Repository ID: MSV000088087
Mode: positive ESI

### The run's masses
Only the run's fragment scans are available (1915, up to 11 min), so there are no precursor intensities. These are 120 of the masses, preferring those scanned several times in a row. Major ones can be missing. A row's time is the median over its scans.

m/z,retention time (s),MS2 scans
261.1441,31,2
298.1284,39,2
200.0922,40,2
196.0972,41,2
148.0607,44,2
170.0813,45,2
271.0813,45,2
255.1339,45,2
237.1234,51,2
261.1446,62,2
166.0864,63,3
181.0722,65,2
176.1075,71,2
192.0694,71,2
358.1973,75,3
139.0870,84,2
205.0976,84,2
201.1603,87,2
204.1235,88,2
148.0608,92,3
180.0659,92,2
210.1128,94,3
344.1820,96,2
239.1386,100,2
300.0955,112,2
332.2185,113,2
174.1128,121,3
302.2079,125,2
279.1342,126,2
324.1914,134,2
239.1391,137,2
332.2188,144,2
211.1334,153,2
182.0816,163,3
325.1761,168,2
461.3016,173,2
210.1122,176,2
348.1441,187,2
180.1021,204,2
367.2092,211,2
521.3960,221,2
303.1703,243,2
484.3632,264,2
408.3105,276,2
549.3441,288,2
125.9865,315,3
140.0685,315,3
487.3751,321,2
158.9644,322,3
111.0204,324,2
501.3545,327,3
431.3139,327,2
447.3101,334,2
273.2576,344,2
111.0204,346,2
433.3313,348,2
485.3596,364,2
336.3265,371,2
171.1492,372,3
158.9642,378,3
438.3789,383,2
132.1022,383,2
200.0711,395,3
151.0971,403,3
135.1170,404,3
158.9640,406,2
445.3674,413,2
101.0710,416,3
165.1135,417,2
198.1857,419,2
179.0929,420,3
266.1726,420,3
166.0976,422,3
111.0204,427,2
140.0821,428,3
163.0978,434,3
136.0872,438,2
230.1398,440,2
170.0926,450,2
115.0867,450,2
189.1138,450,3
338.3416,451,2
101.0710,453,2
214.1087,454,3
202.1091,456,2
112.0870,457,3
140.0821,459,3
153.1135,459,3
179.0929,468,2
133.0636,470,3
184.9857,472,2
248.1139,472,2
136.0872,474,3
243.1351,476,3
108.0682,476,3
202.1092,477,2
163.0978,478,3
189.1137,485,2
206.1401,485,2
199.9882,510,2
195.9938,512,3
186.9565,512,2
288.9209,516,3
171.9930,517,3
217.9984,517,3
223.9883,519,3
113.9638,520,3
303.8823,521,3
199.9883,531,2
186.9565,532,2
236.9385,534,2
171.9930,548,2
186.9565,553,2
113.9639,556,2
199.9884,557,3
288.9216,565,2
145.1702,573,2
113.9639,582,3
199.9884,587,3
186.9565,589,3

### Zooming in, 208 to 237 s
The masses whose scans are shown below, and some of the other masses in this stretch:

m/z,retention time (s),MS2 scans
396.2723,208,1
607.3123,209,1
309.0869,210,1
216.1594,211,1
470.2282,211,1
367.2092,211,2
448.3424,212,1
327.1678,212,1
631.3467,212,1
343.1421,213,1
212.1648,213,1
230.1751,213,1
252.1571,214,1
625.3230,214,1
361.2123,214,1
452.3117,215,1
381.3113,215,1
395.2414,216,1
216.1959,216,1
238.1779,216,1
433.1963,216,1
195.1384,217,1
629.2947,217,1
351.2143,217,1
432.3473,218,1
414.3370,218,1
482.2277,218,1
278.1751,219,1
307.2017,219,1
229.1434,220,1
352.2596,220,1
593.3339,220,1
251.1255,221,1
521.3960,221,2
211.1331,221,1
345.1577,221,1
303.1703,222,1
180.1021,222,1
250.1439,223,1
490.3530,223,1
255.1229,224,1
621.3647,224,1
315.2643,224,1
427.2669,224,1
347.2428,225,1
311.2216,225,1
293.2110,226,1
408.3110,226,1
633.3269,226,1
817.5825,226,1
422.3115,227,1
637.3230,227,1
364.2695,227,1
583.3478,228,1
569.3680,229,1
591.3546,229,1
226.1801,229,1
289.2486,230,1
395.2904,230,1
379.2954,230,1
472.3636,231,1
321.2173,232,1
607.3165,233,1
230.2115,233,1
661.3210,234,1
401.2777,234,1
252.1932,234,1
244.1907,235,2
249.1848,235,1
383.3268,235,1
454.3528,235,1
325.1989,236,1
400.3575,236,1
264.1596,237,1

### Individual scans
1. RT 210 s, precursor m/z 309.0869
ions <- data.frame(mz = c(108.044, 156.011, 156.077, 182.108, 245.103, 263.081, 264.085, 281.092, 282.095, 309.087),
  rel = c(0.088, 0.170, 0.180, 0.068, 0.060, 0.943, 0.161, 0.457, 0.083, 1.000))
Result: Likely Flazin, O=C(O)c1cc2c([nH]c3ccccc32)c(-c2ccc(CO)o2)n1 (C17H12N2O4, [M+H]+).
Ranked candidates for C17H12N2O4 [M+H]+:
- Flazin, O=C(O)c1cc2c([nH]c3ccccc32)c(-c2ccc(CO)o2)n1: 0.76
- not listed: 0.24
Peaks:
- m/z 108.044 C6H6NO+
- m/z 263.081 C16H11N2O2+ (loss of CH2O2)
- m/z 281.092 C16H13N2O3+ (loss of CO)
- m/z 309.087 C17H13N2O4+ precursor

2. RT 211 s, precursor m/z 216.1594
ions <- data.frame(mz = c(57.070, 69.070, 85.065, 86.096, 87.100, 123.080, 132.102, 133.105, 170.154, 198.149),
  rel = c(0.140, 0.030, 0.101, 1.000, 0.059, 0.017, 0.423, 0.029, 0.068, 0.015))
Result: C11H22NO3+; most likely C11H21NO3 as [M+H]+. No structure assigned. Class: Carboxylic acids and derivatives.
Ranked candidates for C11H21NO3 [M+H]+:
- 4-methyl-2-(3-methylbutanoylamino)pentanoic acid, CC(C)CC(=O)NC(CC(C)C)C(=O)O (in silico): 0.05
- 4-methyl-2-(2-methylbutanoylamino)pentanoic acid, CCC(C)C(=O)NC(CC(C)C)C(=O)O: 0.05
- not listed: 0.90
Peaks:
- m/z 57.070 C4H9+ (loss of C7H13NO3)
- m/z 85.065 C5H9O+ (loss of C6H13NO2)
- m/z 86.096 C5H12N+ (loss of C6H10O3)
- m/z 132.102 C6H14NO2+ (loss of C5H8O)
- m/z 170.154 C10H20NO+ (loss of CH2O2)

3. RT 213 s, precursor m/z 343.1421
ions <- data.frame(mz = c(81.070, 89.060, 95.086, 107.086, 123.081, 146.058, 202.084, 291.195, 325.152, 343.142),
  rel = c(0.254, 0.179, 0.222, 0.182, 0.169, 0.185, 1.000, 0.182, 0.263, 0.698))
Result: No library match. No confident formula. By mass alone: 123.081 C8H11O+, 107.086 C8H11+, 95.086 C7H11+, 89.060 C4H9O2+, 81.070 C6H9+. Possible markers: 89.060 (polyethylene glycol unit).

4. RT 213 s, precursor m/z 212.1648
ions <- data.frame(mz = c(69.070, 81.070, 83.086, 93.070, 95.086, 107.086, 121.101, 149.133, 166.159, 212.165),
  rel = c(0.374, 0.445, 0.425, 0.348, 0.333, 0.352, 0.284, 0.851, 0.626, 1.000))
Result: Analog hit: Dodecanedioic acid | O=C(O)CCCCCCCCCCC(=O)O | [M+H-H2O]+ | delta -0.9840 | +HN -O. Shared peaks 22, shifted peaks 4. Ion formula C12H22NO2+. The scaffold is a hypothesis.
Peaks:
- m/z 69.070 C5H9+ (loss of C7H13NO2)
- m/z 81.070 C6H9+ (loss of C6H13NO2)
- m/z 83.086 C6H11+ (loss of C6H11NO2)
- m/z 93.070 C7H9+ (loss of C5H13NO2)
- m/z 95.086 C7H11+ (loss of C5H11NO2)
- m/z 107.086 C8H11+ (loss of C4H11NO2)
- m/z 121.101 C9H13+ (loss of C3H9NO2)
- m/z 149.133 C11H17+ (loss of CH5NO2)
- m/z 166.159 C11H20N+ (loss of CH2O2)
- m/z 212.165 C12H22NO2+ precursor

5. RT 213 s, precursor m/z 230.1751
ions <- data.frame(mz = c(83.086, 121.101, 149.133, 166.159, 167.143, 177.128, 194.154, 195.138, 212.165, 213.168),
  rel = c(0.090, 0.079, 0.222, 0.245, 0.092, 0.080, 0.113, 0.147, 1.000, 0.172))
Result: C12H24NO3+; most likely C12H23NO3 as [M+H]+. No structure assigned. Class: Fatty Acyls.
Ranked candidates for C12H23NO3 [M+H]+:
- 12-amino-12-oxododecanoic acid, NC(=O)CCCCCCCCCCC(=O)O (in silico): 0.21
- not listed: 0.79
Peaks:
- m/z 83.086 C6H11+ (loss of C6H13NO3)
- m/z 121.101 C9H13+
- m/z 149.133 C11H17+
- m/z 166.159 C11H20N+ (loss of CH2O2 + H2O)
- m/z 167.143 C11H19O+ (loss of CH5NO2)
- m/z 177.128 C12H17O+ (loss of 2 H2O + NH3)
- m/z 194.154 C12H20NO+ (loss of 2 H2O)
- m/z 195.138 C12H19O2+ (loss of H2O + NH3)
- m/z 212.165 C12H22NO2+ (loss of H2O)

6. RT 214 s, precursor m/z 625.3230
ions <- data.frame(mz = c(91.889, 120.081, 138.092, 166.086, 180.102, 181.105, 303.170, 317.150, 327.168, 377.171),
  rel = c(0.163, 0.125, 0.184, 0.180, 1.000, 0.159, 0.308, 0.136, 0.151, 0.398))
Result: C33H45N4O8+; most likely C33H44N4O8 as [M+H]+. No structure assigned. Class: Tetrapyrroles and derivatives.
Peaks:
- m/z 120.081 C8H10N+
- m/z 138.092 C8H12NO+
- m/z 166.086 C9H12NO2+
- m/z 180.102 C10H14NO2+
- m/z 303.170 C17H23N2O3+
- m/z 317.150 C17H21N2O4+
- m/z 377.171 C19H25N2O6+

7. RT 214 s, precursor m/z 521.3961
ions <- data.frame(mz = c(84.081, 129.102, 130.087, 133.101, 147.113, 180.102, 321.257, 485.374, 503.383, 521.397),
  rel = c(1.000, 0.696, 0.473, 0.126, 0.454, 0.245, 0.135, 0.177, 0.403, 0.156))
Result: C30H53N2O5+; most likely C30H52N2O5 as [M+H]+. No structure assigned. Class: Steroids and steroid derivatives.
Peaks:
- m/z 84.081 C5H10N+
- m/z 129.102 C6H13N2O+
- m/z 130.087 C6H12NO2+
- m/z 133.101 C10H13+
- m/z 147.113 C6H15N2O2+
- m/z 180.102 C10H14NO2+
- m/z 485.374 C30H49N2O3+ (loss of 2 H2O)
- m/z 503.383 C30H51N2O4+ (loss of H2O)
- m/z 521.397 C30H53N2O5+ precursor

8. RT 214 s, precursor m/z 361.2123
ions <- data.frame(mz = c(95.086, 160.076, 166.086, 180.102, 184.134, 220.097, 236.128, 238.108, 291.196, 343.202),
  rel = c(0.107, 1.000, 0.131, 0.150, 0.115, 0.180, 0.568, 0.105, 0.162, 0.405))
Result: C20H29N2O4+; most likely C20H28N2O4 as [M+H]+. No structure assigned.
Peaks:
- m/z 95.086 C7H11+
- m/z 160.076 C10H10NO+
- m/z 166.086 C9H12NO2+ (loss of C11H17NO2)
- m/z 180.102 C10H14NO2+ (loss of C10H15NO2)
- m/z 184.134 C10H18NO2+ (loss of C10H11NO2)
- m/z 220.097 C12H14NO3+ (loss of C8H15NO)
- m/z 236.128 C13H18NO3+ (loss of C7H11NO)
- m/z 238.108 C12H16NO4+ (loss of C8H13N)
- m/z 291.196 C18H27O3+ (loss of C2H2N2O)
- m/z 343.202 C20H27N2O3+ (loss of H2O)

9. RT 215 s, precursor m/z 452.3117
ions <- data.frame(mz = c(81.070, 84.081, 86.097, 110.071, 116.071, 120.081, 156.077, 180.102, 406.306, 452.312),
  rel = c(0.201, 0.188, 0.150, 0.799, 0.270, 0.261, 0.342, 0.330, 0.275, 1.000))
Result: Best ion formula, uncertain: C24H42N3O5+.
Peaks:
- m/z 81.070 C6H9+
- m/z 84.081 C5H10N+
- m/z 86.097 C5H12N+
- m/z 110.071 C5H8N3+
- m/z 116.071 C5H10NO2+
- m/z 120.081 C8H10N+
- m/z 156.077 C6H10N3O2+
- m/z 180.102 C10H14NO2+
- m/z 406.306 C23H40N3O3+ (loss of CH2O2)
- m/z 452.312 C24H42N3O5+ precursor

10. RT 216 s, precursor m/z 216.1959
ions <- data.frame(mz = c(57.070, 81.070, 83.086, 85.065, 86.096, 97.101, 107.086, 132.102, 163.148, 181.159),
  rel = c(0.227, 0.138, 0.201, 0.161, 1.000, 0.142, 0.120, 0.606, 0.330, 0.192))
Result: Composition C12H26NO2+; not identified further.
Peaks:
- m/z 57.070 C4H9+ (loss of C8H17NO2)
- m/z 81.070 C6H9+
- m/z 83.086 C6H11+ (loss of C6H15NO2)
- m/z 85.065 C5H9O+ (loss of C7H17NO)
- m/z 86.096 C5H12N+ (loss of C7H14O2)
- m/z 97.101 C7H13+ (loss of C5H13NO2)
- m/z 107.086 C8H11+
- m/z 132.102 C6H14NO2+ (loss of C6H12)
- m/z 163.148 C12H19+ (loss of 2 H2O + NH3)
- m/z 181.159 C12H21O+ (loss of H2O + NH3)

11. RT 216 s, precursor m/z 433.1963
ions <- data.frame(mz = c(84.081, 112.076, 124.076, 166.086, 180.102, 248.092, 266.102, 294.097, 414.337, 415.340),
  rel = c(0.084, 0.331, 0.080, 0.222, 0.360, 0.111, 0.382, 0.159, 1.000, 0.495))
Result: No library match. No confident formula. By mass alone: 124.076 C7H10NO+, 112.076 C6H10NO+, 84.081 C5H10N+.

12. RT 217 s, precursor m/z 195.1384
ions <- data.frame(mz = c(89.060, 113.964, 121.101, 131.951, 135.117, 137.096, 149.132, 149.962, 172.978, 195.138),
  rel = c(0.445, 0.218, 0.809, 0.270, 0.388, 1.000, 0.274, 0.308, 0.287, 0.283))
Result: Composition C12H19O2+; not identified further.
Peaks:
- m/z 121.101 C9H13+ (loss of C3H6O2)
- m/z 135.117 C10H15+ (loss of C2H4O2)
- m/z 137.096 C9H13O+ (loss of C3H6O)
- m/z 149.132 C11H17+ (loss of CH2O2)
- m/z 195.138 C12H19O2+ precursor

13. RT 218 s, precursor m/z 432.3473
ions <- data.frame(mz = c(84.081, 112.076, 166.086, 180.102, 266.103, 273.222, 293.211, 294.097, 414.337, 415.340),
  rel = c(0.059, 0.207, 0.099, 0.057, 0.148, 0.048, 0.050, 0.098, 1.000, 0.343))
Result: C27H46NO3+; most likely C27H45NO3 as [M+H]+. No structure assigned. Class: Steroids and steroid derivatives.
Peaks:
- m/z 84.081 C5H10N+
- m/z 112.076 C6H10NO+
- m/z 166.086 C9H12NO2+
- m/z 180.102 C10H14NO2+
- m/z 273.222 C19H29O+ (loss of C8H17NO2)
- m/z 293.211 C18H29O3+ (loss of C9H17N)
- m/z 414.337 C27H44NO2+ (loss of H2O)

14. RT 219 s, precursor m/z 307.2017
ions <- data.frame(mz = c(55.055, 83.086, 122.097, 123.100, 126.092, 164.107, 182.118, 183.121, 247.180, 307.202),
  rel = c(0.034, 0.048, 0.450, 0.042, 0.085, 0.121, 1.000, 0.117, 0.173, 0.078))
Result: Best ion formula, uncertain: C17H27N2O3+.
Peaks:
- m/z 83.086 C6H11+
- m/z 122.097 C8H12N+ (loss of C9H15NO3)
- m/z 126.092 C7H12NO+ (loss of C10H15NO2)
- m/z 164.107 C10H14NO+ (loss of C7H13NO2)
- m/z 182.118 C10H16NO2+ (loss of C7H11NO)
- m/z 247.180 C15H23N2O+ (loss of C2H4O2)
- m/z 307.202 C17H27N2O3+ precursor

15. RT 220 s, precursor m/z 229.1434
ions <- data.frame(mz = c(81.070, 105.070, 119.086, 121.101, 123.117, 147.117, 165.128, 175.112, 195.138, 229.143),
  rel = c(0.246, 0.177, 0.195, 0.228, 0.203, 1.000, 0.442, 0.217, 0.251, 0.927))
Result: Composition C12H21O4+; not identified further.
Peaks:
- m/z 81.070 C6H9+ (loss of C6H12O4)
- m/z 105.070 C8H9+
- m/z 119.086 C9H11+
- m/z 121.101 C9H13+ (loss of C3H8O4)
- m/z 123.117 C9H15+ (loss of C3H6O4)
- m/z 147.117 C11H15+
- m/z 165.128 C11H17O+ (loss of CH2O2 + H2O)
- m/z 175.112 C12H15O+ (loss of 3 H2O)
- m/z 229.143 C12H21O4+ precursor

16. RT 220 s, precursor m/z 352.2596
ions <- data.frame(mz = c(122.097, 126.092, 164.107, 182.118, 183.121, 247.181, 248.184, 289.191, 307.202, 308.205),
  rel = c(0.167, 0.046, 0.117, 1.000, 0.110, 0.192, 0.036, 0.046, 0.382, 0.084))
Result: Best ion formula, uncertain: C19H34N3O3+.
Peaks:
- m/z 122.097 C8H12N+
- m/z 126.092 C7H12NO+
- m/z 164.107 C10H14NO+ (loss of C9H20N2O2)
- m/z 182.118 C10H16NO2+ (loss of C9H18N2O)
- m/z 247.181 C15H23N2O+ (loss of C4H11NO2)
- m/z 289.191 C17H25N2O2+
- m/z 307.202 C17H27N2O3+ (loss of C2H7N)

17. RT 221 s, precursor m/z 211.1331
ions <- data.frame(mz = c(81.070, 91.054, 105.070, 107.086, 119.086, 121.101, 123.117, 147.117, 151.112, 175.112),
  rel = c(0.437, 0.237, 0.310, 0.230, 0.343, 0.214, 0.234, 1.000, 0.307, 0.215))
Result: Composition C12H19O3+; not identified further.
Peaks:
- m/z 81.070 C6H9+ (loss of C6H10O3)
- m/z 91.054 C7H7+ (loss of C5H12O3)
- m/z 105.070 C8H9+ (loss of C4H10O3)
- m/z 107.086 C8H11+ (loss of C4H8O3)
- m/z 119.086 C9H11+ (loss of C3H8O3)
- m/z 121.101 C9H13+ (loss of C3H6O3)
- m/z 123.117 C9H15+ (loss of C3H4O3)
- m/z 147.117 C11H15+ (loss of CH2O2 + H2O)
- m/z 151.112 C10H15O+ (loss of C2H4O2)
- m/z 175.112 C12H15O+ (loss of 2 H2O)

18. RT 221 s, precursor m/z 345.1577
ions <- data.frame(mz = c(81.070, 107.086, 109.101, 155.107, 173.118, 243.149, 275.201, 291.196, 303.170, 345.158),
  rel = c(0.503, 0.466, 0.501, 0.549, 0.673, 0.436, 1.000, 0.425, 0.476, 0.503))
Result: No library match. No confident formula. By mass alone: 173.118 C9H17O3+, 155.107 C9H15O2+, 109.101 C8H13+, 107.086 C8H11+, 81.070 C6H9+.

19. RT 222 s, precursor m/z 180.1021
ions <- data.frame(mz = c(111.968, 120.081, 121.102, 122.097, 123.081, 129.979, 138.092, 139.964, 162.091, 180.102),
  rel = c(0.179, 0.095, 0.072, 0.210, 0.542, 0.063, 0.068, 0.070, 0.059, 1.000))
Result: Composition C10H14NO2+; not identified further.
Peaks:
- m/z 120.081 C8H10N+ (loss of C2H4O2)
- m/z 121.102 C9H13+ (loss of CHNO2)
- m/z 122.097 C8H12N+ (loss of C2H2O2)
- m/z 123.081 C8H11O+ (loss of C2H3NO)
- m/z 138.092 C8H12NO+ (loss of C2H2O)
- m/z 162.091 C10H12NO+ (loss of H2O)
- m/z 180.102 C10H14NO2+ precursor

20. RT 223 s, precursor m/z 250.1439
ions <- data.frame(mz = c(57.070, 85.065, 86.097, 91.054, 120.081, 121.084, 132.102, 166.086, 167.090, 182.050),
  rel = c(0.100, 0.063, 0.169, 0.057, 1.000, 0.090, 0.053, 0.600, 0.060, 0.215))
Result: Level 2: 2-pentanamido-3-phenylpropanoic acid | C14H19NO3 | [M+H]+ | c1(CC(NC(=O)CCCC)C(=O)O)ccccc1.
Peaks:
- m/z 57.070 C4H9+ from *CCCC
- m/z 85.065 C5H9O+ from *C(=O)CCCC
- m/z 86.097 C5H12N+ (loss of C9H8O3)
- m/z 91.054 C7H7+ benzyl/tropylium
- m/z 120.081 C8H10N+ phenylalanine immonium
- m/z 132.102 C6H14NO2+ (loss of C8H6O)
- m/z 166.086 C9H12NO2+ from *NC(Cc1ccccc1)C(=O)O

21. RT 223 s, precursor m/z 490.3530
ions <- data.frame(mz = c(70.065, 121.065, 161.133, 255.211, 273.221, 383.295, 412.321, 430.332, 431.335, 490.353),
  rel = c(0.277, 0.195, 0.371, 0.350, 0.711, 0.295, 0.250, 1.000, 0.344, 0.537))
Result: Composition C29H48NO5+; not identified further. Class: Steroids and steroid derivatives.
Peaks:
- m/z 70.065 C4H8N+
- m/z 121.065 C8H9O+
- m/z 161.133 C12H17+
- m/z 255.211 C19H27+
- m/z 273.221 C19H29O+
- m/z 383.295 C26H39O2+ (loss of C3H9NO3)
- m/z 412.321 C27H42NO2+ (loss of C2H6O3)
- m/z 430.332 C27H44NO3+ (loss of C2H4O2)
- m/z 490.353 C29H48NO5+ precursor

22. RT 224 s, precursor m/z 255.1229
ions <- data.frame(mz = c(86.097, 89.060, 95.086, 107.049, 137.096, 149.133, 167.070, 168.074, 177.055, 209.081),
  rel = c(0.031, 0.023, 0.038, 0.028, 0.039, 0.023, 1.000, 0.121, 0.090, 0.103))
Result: Tentatively CCOC(=O)CCc1cc(OC)c(O)c(OC)c1 (C13H18O5, [M+H]+).
Ranked candidates for C13H18O5 [M+H]+:
- CCOC(=O)CCc1cc(OC)c(O)c(OC)c1: 0.67
- not listed: 0.33
Peaks:
- m/z 167.070 C9H11O3+ (loss of C4H8O2)
- m/z 177.055 C10H9O3+
- m/z 209.081 C11H13O4+ (loss of C2H6O)

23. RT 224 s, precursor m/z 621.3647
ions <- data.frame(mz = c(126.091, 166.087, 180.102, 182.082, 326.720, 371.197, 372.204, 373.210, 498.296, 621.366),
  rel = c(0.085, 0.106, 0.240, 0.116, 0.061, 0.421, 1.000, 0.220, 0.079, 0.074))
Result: C35H49N4O6+; most likely C35H48N4O6 as [M+H]+. No structure assigned. Class: Tetrapyrroles and derivatives.
Ranked candidates for C35H48N4O6 [M+H]+:
- CCC1=C(C)C(Cc2[nH]c(C=C3N=C(CC4NC(=O)C(C)C4CC)C(C)=C3CCC(=O)OC)c(CCC(=O)OC)c2C)NC1=O (in silico): 0.18
- not listed: 0.82
Peaks:
- m/z 126.091 C7H12NO+
- m/z 166.087 C9H12NO2+
- m/z 180.102 C10H14NO2+
- m/z 182.082 C9H12NO3+
- m/z 371.197 C21H27N2O4+
- m/z 372.204 C21H28N2O4+•
- m/z 498.296 C28H40N3O5+ (loss of C7H9NO)
- m/z 621.366 C35H49N4O6+ precursor

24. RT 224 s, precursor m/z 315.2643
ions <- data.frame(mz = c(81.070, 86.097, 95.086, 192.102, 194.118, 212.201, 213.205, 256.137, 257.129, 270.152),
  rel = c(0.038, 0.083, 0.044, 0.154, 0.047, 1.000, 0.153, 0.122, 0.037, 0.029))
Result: Composition C17H35N2O3+; not identified further.
Ranked candidates for C17H35N2O3 [M+H]+:
- carboxymethyl-[3-(decanoylamino)propyl]-dimethylazanium, CCCCCCCCCC(=O)NCCC[N+](C)(C)CC(=O)O: 0.55
- not listed: 0.45
Peaks:
- m/z 86.097 C5H12N+
- m/z 95.086 C7H11+
- m/z 212.201 C13H26NO+ (loss of C4H9NO2)

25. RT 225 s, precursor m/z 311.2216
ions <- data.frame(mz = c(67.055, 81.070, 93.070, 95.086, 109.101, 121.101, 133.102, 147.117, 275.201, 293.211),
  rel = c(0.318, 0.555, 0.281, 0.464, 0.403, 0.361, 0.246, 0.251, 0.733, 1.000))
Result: Composition C18H31O4+; not identified further. Class: Fatty Acyls.
Peaks:
- m/z 67.055 C5H7+
- m/z 81.070 C6H9+
- m/z 93.070 C7H9+
- m/z 95.086 C7H11+
- m/z 109.101 C8H13+
- m/z 121.101 C9H13+ (loss of C9H18O4)
- m/z 133.102 C10H13+ (loss of C8H18O4)
- m/z 147.117 C11H15+ (loss of C7H16O4)
- m/z 275.201 C18H27O2+ (loss of 2 H2O)
- m/z 293.211 C18H29O3+ (loss of H2O)

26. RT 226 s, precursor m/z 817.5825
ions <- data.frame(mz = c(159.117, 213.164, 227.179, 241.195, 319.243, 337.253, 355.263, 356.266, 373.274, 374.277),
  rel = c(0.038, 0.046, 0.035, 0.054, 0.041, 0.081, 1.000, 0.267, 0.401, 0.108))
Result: Composition C48H81O10+; not identified further. Class: Steroids and steroid derivatives.
Peaks:
- m/z 213.164 C16H21+
- m/z 241.195 C18H25+
- m/z 319.243 C24H31+
- m/z 337.253 C24H33O+
- m/z 355.263 C24H35O2+
- m/z 373.274 C24H37O3+

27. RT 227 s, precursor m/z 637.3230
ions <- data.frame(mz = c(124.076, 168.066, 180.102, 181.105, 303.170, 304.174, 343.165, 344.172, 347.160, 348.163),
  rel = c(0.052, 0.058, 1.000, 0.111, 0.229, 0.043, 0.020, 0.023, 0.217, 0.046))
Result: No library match. Candidate ion formulas, none certain: C34H45N4O8+ 0.08. By mass alone: 168.066 C8H10NO3+, 124.076 C7H10NO+.

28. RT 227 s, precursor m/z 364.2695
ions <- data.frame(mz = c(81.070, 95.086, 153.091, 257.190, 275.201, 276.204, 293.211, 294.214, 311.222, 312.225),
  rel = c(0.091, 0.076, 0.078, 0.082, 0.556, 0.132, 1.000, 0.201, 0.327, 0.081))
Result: C18H38NO6+; most likely C18H34O6 as [M+NH4]+. No structure assigned. Class: Fatty Acyls.
Ranked candidates for C18H34O6 [M+NH4]+:
- Phloionic acid, O=C(O)CCCCCCCC(O)C(O)CCCCCCCC(=O)O: 0.46
- not listed: 0.54
Peaks:
- m/z 81.070 C6H9+
- m/z 95.086 C7H11+
- m/z 153.091 C9H13O2+
- m/z 275.201 C18H27O2+
- m/z 293.211 C18H29O3+
- m/z 311.222 C18H31O4+ (loss of 2 H2O + NH3)

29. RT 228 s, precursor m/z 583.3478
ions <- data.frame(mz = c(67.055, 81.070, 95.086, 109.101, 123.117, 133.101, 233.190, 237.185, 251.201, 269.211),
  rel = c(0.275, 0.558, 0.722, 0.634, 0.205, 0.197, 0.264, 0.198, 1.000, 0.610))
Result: Best ion formula, uncertain: C31H51O10+.
Peaks:
- m/z 67.055 C5H7+
- m/z 81.070 C6H9+
- m/z 95.086 C7H11+
- m/z 109.101 C8H13+
- m/z 123.117 C9H15+
- m/z 133.101 C10H13+
- m/z 233.190 C16H25O+
- m/z 237.185 C15H25O2+
- m/z 251.201 C16H27O2+
- m/z 269.211 C16H29O3+

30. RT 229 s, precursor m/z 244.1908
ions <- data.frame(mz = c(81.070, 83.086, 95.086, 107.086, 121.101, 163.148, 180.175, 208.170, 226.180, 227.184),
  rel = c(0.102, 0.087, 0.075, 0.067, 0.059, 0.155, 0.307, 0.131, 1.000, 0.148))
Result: C13H26NO3+; most likely C13H25NO3 as [M+H]+. No structure assigned. Class: Fatty Acyls.
Ranked candidates for C13H25NO3 [M+H]+:
- 13-amino-13-oxotridecanoic acid, NC(=O)CCCCCCCCCCCC(=O)O (in silico): 0.21
- not listed: 0.79
Peaks:
- m/z 81.070 C6H9+ (loss of C7H17NO3)
- m/z 83.086 C6H11+ (loss of C7H15NO3)
- m/z 95.086 C7H11+ (loss of C6H15NO3)
- m/z 107.086 C8H11+
- m/z 121.101 C9H13+
- m/z 163.148 C12H19+
- m/z 180.175 C12H22N+ (loss of CH2O2 + H2O)
- m/z 208.170 C13H22NO+ (loss of 2 H2O)
- m/z 226.180 C13H24NO2+ (loss of H2O)

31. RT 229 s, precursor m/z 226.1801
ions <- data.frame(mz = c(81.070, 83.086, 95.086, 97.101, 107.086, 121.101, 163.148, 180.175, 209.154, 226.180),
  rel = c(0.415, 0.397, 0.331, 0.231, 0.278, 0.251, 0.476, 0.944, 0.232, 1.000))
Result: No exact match. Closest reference: FA 13:1;O2 ([M+H-H2O]+ 227.1642), shifted by -0.9840 (+HN -O). 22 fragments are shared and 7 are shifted. That gives C13H24NO2+. Probably O replaced by NH (such as acid to amide); the site is not known. Treat the relationship as a lead only.
Peaks:
- m/z 81.070 C6H9+ (loss of C7H15NO2)
- m/z 83.086 C6H11+ (loss of C7H13NO2)
- m/z 95.086 C7H11+ (loss of C6H13NO2)
- m/z 97.101 C7H13+ (loss of C6H11NO2)
- m/z 107.086 C8H11+ (loss of C5H13NO2)
- m/z 121.101 C9H13+ (loss of C4H11NO2)
- m/z 163.148 C12H19+ (loss of CH5NO2)
- m/z 180.175 C12H22N+ (loss of CH2O2)
- m/z 226.180 C13H24NO2+ precursor

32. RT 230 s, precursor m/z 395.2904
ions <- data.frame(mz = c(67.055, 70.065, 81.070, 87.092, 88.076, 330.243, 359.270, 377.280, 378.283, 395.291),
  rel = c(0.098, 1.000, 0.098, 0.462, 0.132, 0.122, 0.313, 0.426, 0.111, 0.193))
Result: C22H39N2O4+; most likely C22H38N2O4 as [M+H]+. No structure assigned.
Peaks:
- m/z 67.055 C5H7+
- m/z 70.065 C4H8N+
- m/z 81.070 C6H9+
- m/z 87.092 C4H11N2+
- m/z 88.076 C4H10NO+
- m/z 330.243 C21H32NO2+
- m/z 359.270 C22H35N2O2+ (loss of 2 H2O)
- m/z 377.280 C22H37N2O3+ (loss of H2O)
- m/z 395.291 C22H39N2O4+ precursor

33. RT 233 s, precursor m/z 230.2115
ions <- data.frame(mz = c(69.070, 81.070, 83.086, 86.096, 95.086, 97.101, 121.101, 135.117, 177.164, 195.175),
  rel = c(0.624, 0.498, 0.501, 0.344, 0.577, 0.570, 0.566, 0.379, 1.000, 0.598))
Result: Composition C13H28NO2+; not identified further. Class: Fatty Acyls.
Peaks:
- m/z 69.070 C5H9+ (loss of C8H19NO2)
- m/z 81.070 C6H9+
- m/z 83.086 C6H11+ (loss of C7H17NO2)
- m/z 86.096 C5H12N+ (loss of C8H16O2)
- m/z 95.086 C7H11+
- m/z 97.101 C7H13+ (loss of C6H15NO2)
- m/z 121.101 C9H13+
- m/z 135.117 C10H15+
- m/z 177.164 C13H21+ (loss of 2 H2O + NH3)
- m/z 195.175 C13H23O+ (loss of H2O + NH3)

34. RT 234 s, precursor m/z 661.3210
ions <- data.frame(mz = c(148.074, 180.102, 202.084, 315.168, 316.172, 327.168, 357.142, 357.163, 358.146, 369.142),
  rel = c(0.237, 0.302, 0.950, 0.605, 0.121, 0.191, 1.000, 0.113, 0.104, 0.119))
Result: C34H46N4NaO8+; most likely C34H46N4O8 as [M+Na]+. No structure assigned. Class: Tetrapyrroles and derivatives.
Peaks:
- m/z 148.074 C7H11NNaO+
- m/z 180.102 C10H14NO2+
- m/z 202.084 C10H13NNaO2+
- m/z 327.168 C17H24N2NaO3+
- m/z 357.142 C17H22N2NaO5+
- m/z 369.142 C18H22N2NaO5+

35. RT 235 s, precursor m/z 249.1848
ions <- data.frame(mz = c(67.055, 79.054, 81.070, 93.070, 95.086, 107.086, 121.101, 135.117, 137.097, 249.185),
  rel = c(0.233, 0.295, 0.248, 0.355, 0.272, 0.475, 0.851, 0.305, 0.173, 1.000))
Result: Precursor ion composition C16H25O2+; no structure assigned.
Peaks:
- m/z 67.055 C5H7+ (loss of C11H18O2)
- m/z 79.054 C6H7+ (loss of C10H18O2)
- m/z 81.070 C6H9+ (loss of C10H16O2)
- m/z 93.070 C7H9+ (loss of C9H16O2)
- m/z 95.086 C7H11+ (loss of C9H14O2)
- m/z 107.086 C8H11+ (loss of C8H14O2)
- m/z 121.101 C9H13+ (loss of C7H12O2)
- m/z 135.117 C10H15+ (loss of C6H10O2)
- m/z 137.097 C9H13O+ (loss of C7H12O)
- m/z 249.185 C16H25O2+ precursor

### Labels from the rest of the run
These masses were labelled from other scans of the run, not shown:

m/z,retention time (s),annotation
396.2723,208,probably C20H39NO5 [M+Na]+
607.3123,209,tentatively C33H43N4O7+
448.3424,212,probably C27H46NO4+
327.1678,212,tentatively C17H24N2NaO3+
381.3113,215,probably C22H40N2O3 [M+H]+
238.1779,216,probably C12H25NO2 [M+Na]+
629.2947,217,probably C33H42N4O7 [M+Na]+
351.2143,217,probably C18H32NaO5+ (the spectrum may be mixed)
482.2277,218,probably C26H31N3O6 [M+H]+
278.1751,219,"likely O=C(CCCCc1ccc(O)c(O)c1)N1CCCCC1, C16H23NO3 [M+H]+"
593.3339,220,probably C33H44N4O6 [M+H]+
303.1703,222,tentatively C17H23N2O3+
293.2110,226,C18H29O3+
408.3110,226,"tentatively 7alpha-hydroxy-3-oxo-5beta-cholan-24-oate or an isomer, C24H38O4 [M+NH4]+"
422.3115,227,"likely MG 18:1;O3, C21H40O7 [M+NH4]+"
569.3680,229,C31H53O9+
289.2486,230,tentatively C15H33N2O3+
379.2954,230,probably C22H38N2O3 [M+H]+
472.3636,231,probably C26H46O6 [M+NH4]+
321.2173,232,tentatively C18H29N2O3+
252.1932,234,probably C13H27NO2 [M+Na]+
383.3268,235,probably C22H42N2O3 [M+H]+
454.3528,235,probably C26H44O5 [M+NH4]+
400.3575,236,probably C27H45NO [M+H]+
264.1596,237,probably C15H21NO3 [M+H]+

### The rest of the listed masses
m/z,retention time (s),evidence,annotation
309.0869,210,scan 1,"likely Flazin, C17H12N2O4 [M+H]+"
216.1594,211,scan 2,probably C11H21NO3 [M+H]+
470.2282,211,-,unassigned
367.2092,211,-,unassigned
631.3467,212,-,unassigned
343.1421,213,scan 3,unassigned
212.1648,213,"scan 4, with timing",probably [M+H-H2O]+ of the molecule that gives 230.1751 (C12H23NO3)
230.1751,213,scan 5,probably C12H23NO3 [M+H]+
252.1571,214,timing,probably [M+Na]+ of the molecule that gives 230.1751 (C12H23NO3)
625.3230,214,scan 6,probably C33H44N4O8 [M+H]+
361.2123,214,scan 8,probably C20H28N2O4 [M+H]+
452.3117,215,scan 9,tentatively C24H42N3O5+
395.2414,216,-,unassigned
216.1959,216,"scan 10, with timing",probably [M+H]+ of the molecule that gives 238.1779 (C12H25NO2)
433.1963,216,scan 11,unassigned
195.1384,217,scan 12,C12H19O2+
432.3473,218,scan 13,probably C27H45NO3 [M+H]+
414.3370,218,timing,probably [M+H-H2O]+ of the molecule that gives 432.3473 (C27H45NO3)
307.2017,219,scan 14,tentatively C17H27N2O3+
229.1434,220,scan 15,C12H21O4+
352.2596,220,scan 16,tentatively C19H34N3O3+
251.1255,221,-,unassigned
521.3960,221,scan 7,probably C30H52N2O5 [M+H]+
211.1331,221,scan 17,C12H19O3+
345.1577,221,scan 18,unassigned
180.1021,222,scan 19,C10H14NO2+
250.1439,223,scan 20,"putatively 2-pentanamido-3-phenylpropanoic acid, C14H19NO3 [M+H]+"
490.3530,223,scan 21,C29H48NO5+
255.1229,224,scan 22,"tentatively CCOC(=O)CCc1cc(OC)c(O)c(OC)c1, C13H18O5 [M+H]+"
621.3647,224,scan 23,probably C35H48N4O6 [M+H]+
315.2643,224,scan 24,C17H35N2O3+
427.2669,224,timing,probably [M+Na]+ of the molecule that gives 422.3115 (likely MG 18:1;O3)
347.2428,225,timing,probably [M+H]+ of the molecule that gives 364.2695 (C18H34O6)
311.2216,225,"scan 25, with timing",probably [M+H-2H2O]+ of the molecule that gives 364.2695 (C18H34O6)
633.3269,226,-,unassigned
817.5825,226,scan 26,C48H81O10+
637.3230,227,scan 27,unassigned
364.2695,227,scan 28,probably C18H34O6 [M+NH4]+
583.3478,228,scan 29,tentatively C31H51O10+
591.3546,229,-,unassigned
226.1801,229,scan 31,C13H24NO2+
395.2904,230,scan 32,probably C22H38N2O4 [M+H]+
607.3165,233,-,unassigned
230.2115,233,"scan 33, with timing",probably [M+H]+ of the molecule that gives 252.1932 (C13H27NO2)
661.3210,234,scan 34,probably C34H46N4O8 [M+Na]+
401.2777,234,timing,probably [M+Na]+ of the molecule that gives 379.2954 (C22H38N2O3)
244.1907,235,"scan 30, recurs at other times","probably C13H25NO3 [M+H]+ (perhaps background, or a peak's tail)"
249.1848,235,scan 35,C16H25O2+
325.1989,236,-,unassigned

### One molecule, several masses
- At 213 s, 3 masses probably come from one molecule, C12H23NO3: 230.1751 [M+H]+, 252.1571 [M+Na]+ and 212.1648 [M+H-H2O]+.
- At 216 s, 2 masses probably come from one molecule, C12H25NO2: 238.1779 [M+Na]+ and 216.1959 [M+H]+.
- At 218 s, 2 masses probably come from one molecule, C27H45NO3: 432.3473 [M+H]+ and 414.3370 [M+H-H2O]+.
- At 227 s, 2 masses probably come from one molecule, likely MG 18:1;O3 (C21H40O7): 422.3115 [M+NH4]+ and 427.2669 [M+Na]+.
- At 227 s, 3 masses probably come from one molecule, C18H34O6: 364.2695 [M+NH4]+, 347.2428 [M+H]+ and 311.2216 [M+H-2H2O]+.
- At 230 s, 2 masses probably come from one molecule, C22H38N2O3: 379.2954 [M+H]+ and 401.2777 [M+Na]+.
- At 234 s, 2 masses probably come from one molecule, C13H27NO2: 252.1932 [M+Na]+ and 230.2115 [M+H]+.